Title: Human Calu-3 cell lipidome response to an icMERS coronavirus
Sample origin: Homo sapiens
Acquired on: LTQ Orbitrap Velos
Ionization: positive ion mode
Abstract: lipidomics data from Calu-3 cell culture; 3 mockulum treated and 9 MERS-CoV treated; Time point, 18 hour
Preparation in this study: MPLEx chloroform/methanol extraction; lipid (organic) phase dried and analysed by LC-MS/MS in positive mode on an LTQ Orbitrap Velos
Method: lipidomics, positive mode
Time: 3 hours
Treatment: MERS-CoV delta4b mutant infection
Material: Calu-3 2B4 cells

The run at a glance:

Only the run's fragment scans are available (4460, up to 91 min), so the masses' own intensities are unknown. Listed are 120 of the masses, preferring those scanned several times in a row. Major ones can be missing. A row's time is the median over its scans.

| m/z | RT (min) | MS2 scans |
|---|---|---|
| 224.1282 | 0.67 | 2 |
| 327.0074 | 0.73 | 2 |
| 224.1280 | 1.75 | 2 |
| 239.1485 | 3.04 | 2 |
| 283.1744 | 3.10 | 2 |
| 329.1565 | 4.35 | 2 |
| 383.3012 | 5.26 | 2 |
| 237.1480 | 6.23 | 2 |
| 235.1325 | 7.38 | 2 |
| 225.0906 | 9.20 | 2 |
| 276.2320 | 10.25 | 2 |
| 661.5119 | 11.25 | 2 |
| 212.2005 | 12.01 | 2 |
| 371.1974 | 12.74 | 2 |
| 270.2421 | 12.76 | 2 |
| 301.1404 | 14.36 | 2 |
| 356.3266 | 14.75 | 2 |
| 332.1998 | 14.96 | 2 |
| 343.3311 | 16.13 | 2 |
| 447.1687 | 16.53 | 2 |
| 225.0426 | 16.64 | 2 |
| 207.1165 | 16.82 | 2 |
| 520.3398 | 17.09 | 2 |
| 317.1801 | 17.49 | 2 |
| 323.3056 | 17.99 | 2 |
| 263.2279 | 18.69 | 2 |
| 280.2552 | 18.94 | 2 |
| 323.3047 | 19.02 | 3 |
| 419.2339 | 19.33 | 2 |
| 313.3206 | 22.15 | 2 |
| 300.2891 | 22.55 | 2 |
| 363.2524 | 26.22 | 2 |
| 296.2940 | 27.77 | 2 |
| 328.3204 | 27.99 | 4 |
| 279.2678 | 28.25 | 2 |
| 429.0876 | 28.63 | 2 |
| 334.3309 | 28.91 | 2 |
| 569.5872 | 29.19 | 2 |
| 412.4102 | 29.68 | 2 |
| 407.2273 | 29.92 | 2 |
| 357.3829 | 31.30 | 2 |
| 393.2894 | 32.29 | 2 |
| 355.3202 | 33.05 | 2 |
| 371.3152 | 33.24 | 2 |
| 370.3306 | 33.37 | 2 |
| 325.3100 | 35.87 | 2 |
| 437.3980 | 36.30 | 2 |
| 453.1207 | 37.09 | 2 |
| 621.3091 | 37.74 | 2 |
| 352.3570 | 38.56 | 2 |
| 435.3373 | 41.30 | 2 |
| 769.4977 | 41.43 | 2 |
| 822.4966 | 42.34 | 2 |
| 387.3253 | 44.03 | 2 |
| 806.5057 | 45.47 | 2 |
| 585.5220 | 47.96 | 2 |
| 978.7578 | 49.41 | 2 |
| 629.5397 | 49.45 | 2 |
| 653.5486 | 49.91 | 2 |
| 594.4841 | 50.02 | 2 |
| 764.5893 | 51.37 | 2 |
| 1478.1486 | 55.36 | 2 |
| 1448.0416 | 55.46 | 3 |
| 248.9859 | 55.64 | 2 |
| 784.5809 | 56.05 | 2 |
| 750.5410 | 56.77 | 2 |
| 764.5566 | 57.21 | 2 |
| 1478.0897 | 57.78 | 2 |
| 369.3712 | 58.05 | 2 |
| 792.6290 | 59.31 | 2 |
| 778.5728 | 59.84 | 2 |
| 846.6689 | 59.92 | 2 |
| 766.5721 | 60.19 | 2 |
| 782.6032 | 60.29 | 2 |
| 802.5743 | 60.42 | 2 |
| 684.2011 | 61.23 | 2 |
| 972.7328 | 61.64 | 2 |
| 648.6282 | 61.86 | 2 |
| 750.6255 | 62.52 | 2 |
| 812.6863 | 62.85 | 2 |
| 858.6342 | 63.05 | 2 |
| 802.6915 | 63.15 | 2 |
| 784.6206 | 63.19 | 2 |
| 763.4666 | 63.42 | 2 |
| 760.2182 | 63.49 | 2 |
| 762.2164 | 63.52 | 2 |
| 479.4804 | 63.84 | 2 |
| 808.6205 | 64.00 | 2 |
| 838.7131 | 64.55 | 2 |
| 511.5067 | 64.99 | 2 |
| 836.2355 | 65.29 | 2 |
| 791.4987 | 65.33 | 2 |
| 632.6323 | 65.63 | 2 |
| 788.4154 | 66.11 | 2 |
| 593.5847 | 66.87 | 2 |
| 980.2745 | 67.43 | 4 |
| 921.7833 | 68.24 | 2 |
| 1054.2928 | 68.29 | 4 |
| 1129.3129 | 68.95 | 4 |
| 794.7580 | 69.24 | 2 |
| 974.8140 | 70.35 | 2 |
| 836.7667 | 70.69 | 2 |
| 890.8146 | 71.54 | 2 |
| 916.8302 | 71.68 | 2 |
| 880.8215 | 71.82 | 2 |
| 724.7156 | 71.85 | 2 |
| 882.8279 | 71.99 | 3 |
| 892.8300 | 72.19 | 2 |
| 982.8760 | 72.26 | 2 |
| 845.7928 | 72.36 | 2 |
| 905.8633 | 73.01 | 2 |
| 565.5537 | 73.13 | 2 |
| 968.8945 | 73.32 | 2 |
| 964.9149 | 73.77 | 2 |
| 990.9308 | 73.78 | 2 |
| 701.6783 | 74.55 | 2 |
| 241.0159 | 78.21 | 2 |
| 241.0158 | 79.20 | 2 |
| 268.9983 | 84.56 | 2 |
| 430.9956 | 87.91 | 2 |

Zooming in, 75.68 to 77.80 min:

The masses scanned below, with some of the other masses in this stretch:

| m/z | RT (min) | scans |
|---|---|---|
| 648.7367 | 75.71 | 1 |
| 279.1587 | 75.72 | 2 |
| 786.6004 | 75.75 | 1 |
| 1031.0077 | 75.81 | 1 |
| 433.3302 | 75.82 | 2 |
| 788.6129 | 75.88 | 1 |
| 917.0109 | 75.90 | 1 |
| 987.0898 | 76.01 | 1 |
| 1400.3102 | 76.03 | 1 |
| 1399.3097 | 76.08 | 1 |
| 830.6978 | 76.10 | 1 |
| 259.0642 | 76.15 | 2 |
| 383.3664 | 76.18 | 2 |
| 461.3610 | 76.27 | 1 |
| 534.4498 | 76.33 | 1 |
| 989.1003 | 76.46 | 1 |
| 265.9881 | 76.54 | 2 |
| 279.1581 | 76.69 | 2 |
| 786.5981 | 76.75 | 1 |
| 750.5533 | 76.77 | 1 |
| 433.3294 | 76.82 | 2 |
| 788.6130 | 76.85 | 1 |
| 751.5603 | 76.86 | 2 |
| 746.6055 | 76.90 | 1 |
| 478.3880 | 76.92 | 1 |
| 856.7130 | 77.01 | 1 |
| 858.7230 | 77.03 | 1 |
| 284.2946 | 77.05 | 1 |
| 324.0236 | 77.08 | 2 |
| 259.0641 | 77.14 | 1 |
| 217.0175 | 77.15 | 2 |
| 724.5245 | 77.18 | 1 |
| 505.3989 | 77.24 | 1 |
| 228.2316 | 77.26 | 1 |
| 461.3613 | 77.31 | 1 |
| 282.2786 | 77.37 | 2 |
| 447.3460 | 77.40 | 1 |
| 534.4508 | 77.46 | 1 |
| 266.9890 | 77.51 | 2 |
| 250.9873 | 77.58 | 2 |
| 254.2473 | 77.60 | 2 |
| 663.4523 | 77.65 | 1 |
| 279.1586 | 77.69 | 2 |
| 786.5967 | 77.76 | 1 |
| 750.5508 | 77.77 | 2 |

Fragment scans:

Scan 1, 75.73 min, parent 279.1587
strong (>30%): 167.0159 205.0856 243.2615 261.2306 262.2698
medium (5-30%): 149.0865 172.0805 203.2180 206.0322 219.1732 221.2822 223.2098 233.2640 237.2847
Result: Best ion formula, uncertain: C16H23O4+. Some main peaks are unassigned, so the spectrum may be mixed.

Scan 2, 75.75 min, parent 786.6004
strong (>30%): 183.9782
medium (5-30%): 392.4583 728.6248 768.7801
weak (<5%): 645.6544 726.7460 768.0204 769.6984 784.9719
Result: Best ion formula, uncertain: C44H85NO8P+. Class: Glycerophospholipids. This scan alone may not settle the call.

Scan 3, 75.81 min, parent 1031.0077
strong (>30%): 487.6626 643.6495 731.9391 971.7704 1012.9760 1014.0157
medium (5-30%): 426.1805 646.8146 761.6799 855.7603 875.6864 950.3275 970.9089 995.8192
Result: Best ion formula, uncertain: C67H132NO5+. This scan alone may not settle the call.

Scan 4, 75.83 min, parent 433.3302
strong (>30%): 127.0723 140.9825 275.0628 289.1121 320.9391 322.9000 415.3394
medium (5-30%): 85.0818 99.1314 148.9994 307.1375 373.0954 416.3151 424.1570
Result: Best ion formula, uncertain: C27H45O4+. Some main peaks are unassigned, so the spectrum may be mixed.

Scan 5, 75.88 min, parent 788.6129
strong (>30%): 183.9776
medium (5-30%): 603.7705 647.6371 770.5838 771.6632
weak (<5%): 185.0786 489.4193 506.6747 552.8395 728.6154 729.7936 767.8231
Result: Best ion formula, uncertain: C44H87NO8P+.

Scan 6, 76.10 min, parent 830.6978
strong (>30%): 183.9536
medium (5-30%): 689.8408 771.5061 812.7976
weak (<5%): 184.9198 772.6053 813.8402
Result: Best ion formula, uncertain: C48H97NO7P+. This scan alone may not settle the call. Some main peaks are unassigned, so the spectrum may be mixed.

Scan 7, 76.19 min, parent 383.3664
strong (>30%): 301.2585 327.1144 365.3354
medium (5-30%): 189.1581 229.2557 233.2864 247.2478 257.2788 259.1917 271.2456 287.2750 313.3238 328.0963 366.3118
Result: Ion formula C28H47+; adduct and structure open. This scan alone may not settle the call.

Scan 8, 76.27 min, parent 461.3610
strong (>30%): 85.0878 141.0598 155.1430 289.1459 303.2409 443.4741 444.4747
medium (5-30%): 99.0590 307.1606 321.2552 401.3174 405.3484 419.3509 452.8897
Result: Best ion formula, uncertain: C29H49O4+. This scan alone may not settle the call. Some main peaks are unassigned, so the spectrum may be mixed.

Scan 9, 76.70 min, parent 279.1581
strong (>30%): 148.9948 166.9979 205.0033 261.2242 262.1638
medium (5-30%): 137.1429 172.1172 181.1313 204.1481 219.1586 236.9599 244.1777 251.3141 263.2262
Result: Ion formula C16H23O4+; adduct and structure open. This scan alone may not settle the call. Some main peaks are unassigned, so the spectrum may be mixed.

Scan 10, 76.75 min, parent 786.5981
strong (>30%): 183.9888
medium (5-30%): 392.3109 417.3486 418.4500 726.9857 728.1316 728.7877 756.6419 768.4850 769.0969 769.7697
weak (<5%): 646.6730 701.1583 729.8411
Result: Best ion formula, uncertain: C44H85NO8P+.

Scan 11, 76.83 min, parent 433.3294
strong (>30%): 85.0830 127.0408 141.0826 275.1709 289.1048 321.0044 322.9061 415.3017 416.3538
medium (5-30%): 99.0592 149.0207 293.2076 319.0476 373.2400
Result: Best ion formula, uncertain: C27H45O4+. This scan alone may not settle the call. Some main peaks are unassigned, so the spectrum may be mixed.

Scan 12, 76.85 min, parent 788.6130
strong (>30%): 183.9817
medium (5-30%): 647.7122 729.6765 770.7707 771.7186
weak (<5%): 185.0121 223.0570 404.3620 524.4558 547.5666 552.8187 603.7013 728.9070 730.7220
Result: Best ion formula, uncertain: C44H87NO8P+. This scan alone may not settle the call. Some main peaks are unassigned, so the spectrum may be mixed.

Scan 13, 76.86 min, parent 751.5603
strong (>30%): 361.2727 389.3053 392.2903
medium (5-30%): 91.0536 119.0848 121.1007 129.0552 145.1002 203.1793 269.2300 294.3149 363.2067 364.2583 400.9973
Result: Tentatively the lipid PA 41:3 (C44H81O8P, [M+H-H2O]+).
Fragment ions: 91.0536 C7H7+; 119.0848 C9H11+; 121.1007 C9H13+; 129.0552 C6H9O3+; 145.1002 C11H13+; 203.1793 C15H23+; 361.2727 C23H37O3+; 363.2067 C21H32O3P+; 389.3053 C25H41O3+; 392.2903 C24H40O4+•

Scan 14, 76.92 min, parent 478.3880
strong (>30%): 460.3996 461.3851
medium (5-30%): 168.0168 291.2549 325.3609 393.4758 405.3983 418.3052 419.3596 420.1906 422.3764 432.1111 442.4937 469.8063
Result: Best ion formula, uncertain: C29H52NO4+.

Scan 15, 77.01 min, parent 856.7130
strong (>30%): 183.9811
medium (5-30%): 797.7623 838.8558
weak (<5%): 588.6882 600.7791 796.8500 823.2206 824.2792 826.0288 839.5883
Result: Best ion formula, uncertain: C50H99NO7P+. This scan alone may not settle the call.

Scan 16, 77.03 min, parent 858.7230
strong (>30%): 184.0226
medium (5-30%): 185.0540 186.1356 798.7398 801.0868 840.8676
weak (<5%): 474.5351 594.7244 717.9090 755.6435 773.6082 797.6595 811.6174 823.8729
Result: Best ion formula, uncertain: C50H99NO7P+. What was isolated is the M+2 isotope of that ion.

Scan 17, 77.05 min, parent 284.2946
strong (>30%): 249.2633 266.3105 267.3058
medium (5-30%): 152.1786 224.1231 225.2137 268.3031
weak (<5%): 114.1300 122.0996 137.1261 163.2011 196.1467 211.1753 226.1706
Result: Best ion formula, uncertain: C18H38NO+.

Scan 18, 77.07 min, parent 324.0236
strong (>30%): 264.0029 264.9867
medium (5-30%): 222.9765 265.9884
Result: Mass differences fit C2H4O2 to 264.0029. Ranked ion formulas (unconfirmed): C8H16KNO8P+, score 0.43.

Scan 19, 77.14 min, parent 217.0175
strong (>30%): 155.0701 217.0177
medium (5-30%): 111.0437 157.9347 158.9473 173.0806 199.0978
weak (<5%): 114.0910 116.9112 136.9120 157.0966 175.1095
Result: Fragments with one fitting formula: 111.0437 C6H7O2+.

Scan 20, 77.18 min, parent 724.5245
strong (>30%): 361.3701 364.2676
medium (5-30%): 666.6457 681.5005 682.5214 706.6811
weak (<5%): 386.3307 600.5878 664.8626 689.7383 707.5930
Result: Best ion formula, uncertain: C41H75NO7P+.

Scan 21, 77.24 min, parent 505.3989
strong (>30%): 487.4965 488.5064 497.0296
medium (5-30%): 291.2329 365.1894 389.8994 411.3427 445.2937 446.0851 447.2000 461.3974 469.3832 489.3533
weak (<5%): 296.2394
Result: Best ion formula, uncertain: C30H53N2O4+. This scan alone may not settle the call. Some main peaks are unassigned, so the spectrum may be mixed.

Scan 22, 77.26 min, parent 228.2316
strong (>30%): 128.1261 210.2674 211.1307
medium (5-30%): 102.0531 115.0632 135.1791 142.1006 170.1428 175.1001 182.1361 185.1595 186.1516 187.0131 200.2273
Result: Best ion formula, uncertain: C14H30NO+. This scan alone may not settle the call.

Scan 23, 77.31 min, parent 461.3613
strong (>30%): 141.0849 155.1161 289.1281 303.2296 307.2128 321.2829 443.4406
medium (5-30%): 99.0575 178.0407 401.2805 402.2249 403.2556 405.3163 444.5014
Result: Ion formula C29H49O4+; adduct and structure open. This scan alone may not settle the call. Some main peaks are unassigned, so the spectrum may be mixed.

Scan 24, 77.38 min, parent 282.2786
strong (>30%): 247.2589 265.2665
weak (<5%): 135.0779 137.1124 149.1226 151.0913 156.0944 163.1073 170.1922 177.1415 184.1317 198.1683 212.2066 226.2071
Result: Ion formula C18H36NO+; adduct and structure open. This scan alone may not settle the call. Some main peaks are unassigned, so the spectrum may be mixed.

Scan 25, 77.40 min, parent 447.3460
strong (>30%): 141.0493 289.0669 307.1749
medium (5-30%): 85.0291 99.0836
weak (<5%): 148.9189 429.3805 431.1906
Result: Best ion formula, uncertain: C28H47O4+. This scan alone may not settle the call. Some main peaks are unassigned, so the spectrum may be mixed.

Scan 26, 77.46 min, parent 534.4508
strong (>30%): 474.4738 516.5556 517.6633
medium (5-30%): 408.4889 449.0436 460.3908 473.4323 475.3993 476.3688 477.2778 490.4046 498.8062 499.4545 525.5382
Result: Best ion formula, uncertain: C33H60NO4+.

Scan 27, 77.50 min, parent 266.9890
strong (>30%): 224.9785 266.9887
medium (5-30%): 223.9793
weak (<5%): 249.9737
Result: Reads as inorganic or metal-containing ion.

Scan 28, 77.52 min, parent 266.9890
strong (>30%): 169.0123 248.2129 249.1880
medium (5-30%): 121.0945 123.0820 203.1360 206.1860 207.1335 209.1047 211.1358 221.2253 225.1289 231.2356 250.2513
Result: Reads as inorganic or metal-containing ion. This scan alone may not settle the call.

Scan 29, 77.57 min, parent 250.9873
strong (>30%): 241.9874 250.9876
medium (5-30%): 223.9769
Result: Reads as inorganic or metal-containing ion.

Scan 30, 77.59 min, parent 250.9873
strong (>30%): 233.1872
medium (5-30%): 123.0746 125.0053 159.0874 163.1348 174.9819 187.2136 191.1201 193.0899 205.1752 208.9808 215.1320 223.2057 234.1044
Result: Reads as inorganic or metal-containing ion. This scan alone may not settle the call.

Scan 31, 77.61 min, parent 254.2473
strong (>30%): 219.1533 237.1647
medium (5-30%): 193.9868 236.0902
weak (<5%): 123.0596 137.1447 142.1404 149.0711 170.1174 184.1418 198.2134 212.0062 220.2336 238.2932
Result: Best ion formula, uncertain: C16H32NO+. Some main peaks are unassigned, so the spectrum may be mixed.

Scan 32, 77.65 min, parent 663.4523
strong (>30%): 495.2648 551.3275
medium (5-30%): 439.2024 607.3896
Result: Tentatively Tris(2,4-di-tert-butylphenyl)phosphate, CC(C)(C)c1ccc(OP(=O)(Oc2ccc(C(C)(C)C)cc2C(C)(C)C)Oc2ccc(C(C)(C)C)cc2C(C)(C)C)c(C(C)(C)C)c1 (C42H63O4P, [M+H]+).
Fragment ions: 439.2024 C26H32O4P+; 495.2648 C30H40O4P+ loss of C12H24; 551.3275 C34H48O4P+ loss of C8H16; 607.3896 C38H56O4P+ loss of C4H8
Possible structures for C42H63O4P [M+H]+ (probability): Tris(2,4-di-tert-butylphenyl)phosphate, CC(C)(C)c1ccc(OP(=O)(Oc2ccc(C(C)(C)C)cc2C(C)(C)C)Oc2ccc(C(C)(C)C)cc2C(C)(C)C)c(C(C)(C)C)c1 (0.54); tris(3,5-ditert-butylphenyl) phosphate, CC(C)(C)c1cc(OP(=O)(Oc2cc(C(C)(C)C)cc(C(C)(C)C)c2)Oc2cc(C(C)(C)C)cc(C(C)(C)C)c2)cc(C(C)(C)C)c1 (0.04); not listed (0.42)

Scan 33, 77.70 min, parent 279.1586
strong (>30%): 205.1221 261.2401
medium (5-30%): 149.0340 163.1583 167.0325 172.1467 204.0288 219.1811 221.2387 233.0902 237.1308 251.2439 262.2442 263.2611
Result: Best ion formula, uncertain: C16H23O4+.

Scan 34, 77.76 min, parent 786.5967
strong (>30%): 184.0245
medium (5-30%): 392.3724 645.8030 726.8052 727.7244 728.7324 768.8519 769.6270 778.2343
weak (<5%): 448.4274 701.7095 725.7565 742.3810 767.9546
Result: Best ion formula, uncertain: C44H85NO8P+. This scan alone may not settle the call.
Fragment ions: 184.0245 C7H6NO5+

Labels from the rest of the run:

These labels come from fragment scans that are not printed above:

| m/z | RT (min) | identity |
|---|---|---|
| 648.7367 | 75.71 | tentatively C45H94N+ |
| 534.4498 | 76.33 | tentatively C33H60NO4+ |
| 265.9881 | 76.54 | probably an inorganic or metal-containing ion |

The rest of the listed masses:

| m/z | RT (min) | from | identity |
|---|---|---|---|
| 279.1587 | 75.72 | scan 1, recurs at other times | tentatively C16H23O4+ (the spectrum may be mixed) (perhaps background, or a peak's tail) |
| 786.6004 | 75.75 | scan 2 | tentatively C44H85NO8P+ |
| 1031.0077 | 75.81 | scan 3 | tentatively C67H132NO5+ |
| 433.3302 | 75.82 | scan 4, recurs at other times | tentatively C27H45O4+ (the spectrum may be mixed) (perhaps background, or a peak's tail) |
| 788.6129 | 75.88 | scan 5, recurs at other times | tentatively C44H87NO8P+ (perhaps background, or a peak's tail) |
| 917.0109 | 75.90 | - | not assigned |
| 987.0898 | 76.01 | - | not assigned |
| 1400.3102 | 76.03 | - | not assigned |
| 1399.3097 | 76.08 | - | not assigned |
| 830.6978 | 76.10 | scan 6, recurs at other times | tentatively C48H97NO7P+ (the spectrum may be mixed) (perhaps background, or a peak's tail) |
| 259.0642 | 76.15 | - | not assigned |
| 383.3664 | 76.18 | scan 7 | probably C28H47+ |
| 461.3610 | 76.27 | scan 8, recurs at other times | tentatively C29H49O4+ (the spectrum may be mixed) (perhaps background, or a peak's tail) |
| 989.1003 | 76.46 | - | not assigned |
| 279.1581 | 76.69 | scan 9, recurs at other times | probably C16H23O4+ (the spectrum may be mixed) (perhaps background, or a peak's tail) |
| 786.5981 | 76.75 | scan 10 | tentatively C44H85NO8P+ |
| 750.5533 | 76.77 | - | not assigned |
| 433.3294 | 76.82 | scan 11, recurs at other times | tentatively C27H45O4+ (the spectrum may be mixed) (perhaps background, or a peak's tail) |
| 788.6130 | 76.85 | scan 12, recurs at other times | tentatively C44H87NO8P+ (the spectrum may be mixed) (perhaps background, or a peak's tail) |
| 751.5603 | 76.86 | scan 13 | tentatively PA 41:3, C44H81O8P [M+H-H2O]+ |
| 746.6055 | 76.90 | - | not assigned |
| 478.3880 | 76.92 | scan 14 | tentatively C29H52NO4+ |
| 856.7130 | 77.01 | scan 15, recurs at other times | tentatively C50H99NO7P+ (perhaps background, or a peak's tail) |
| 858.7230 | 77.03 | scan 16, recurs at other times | perhaps an isotope peak of C50H99NO7P+ (perhaps background, or a peak's tail) |
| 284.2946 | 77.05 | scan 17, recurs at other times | tentatively C18H38NO+ (perhaps background, or a peak's tail) |
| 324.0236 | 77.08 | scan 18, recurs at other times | not assigned (perhaps background, or a peak's tail) |
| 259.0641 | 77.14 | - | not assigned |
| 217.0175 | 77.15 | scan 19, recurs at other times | not assigned (perhaps background, or a peak's tail) |
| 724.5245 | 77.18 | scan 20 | tentatively C41H75NO7P+ |
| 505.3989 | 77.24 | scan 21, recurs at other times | tentatively C30H53N2O4+ (the spectrum may be mixed) (perhaps background, or a peak's tail) |
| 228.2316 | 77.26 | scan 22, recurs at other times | tentatively C14H30NO+ (perhaps background, or a peak's tail) |
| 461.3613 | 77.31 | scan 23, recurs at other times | probably C29H49O4+ (the spectrum may be mixed) (perhaps background, or a peak's tail) |
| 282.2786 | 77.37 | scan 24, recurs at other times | probably C18H36NO+ (the spectrum may be mixed) (perhaps background, or a peak's tail) |
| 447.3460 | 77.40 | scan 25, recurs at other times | tentatively C28H47O4+ (the spectrum may be mixed) (perhaps background, or a peak's tail) |
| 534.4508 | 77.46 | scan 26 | tentatively C33H60NO4+ |
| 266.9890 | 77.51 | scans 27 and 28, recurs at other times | probably an inorganic or metal-containing ion (perhaps background, or a peak's tail) |
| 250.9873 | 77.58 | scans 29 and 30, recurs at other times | probably an inorganic or metal-containing ion (perhaps background, or a peak's tail) |
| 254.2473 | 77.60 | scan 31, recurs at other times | tentatively C16H32NO+ (the spectrum may be mixed) (perhaps background, or a peak's tail) |
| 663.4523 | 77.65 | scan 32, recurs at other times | tentatively Tris(2,4-di-tert-butylphenyl)phosphate, C42H63O4P [M+H]+, usually a lab contaminant (perhaps background, or a peak's tail) |
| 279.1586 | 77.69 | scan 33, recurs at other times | tentatively C16H23O4+ (perhaps background, or a peak's tail) |
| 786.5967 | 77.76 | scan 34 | tentatively C44H85NO8P+ |
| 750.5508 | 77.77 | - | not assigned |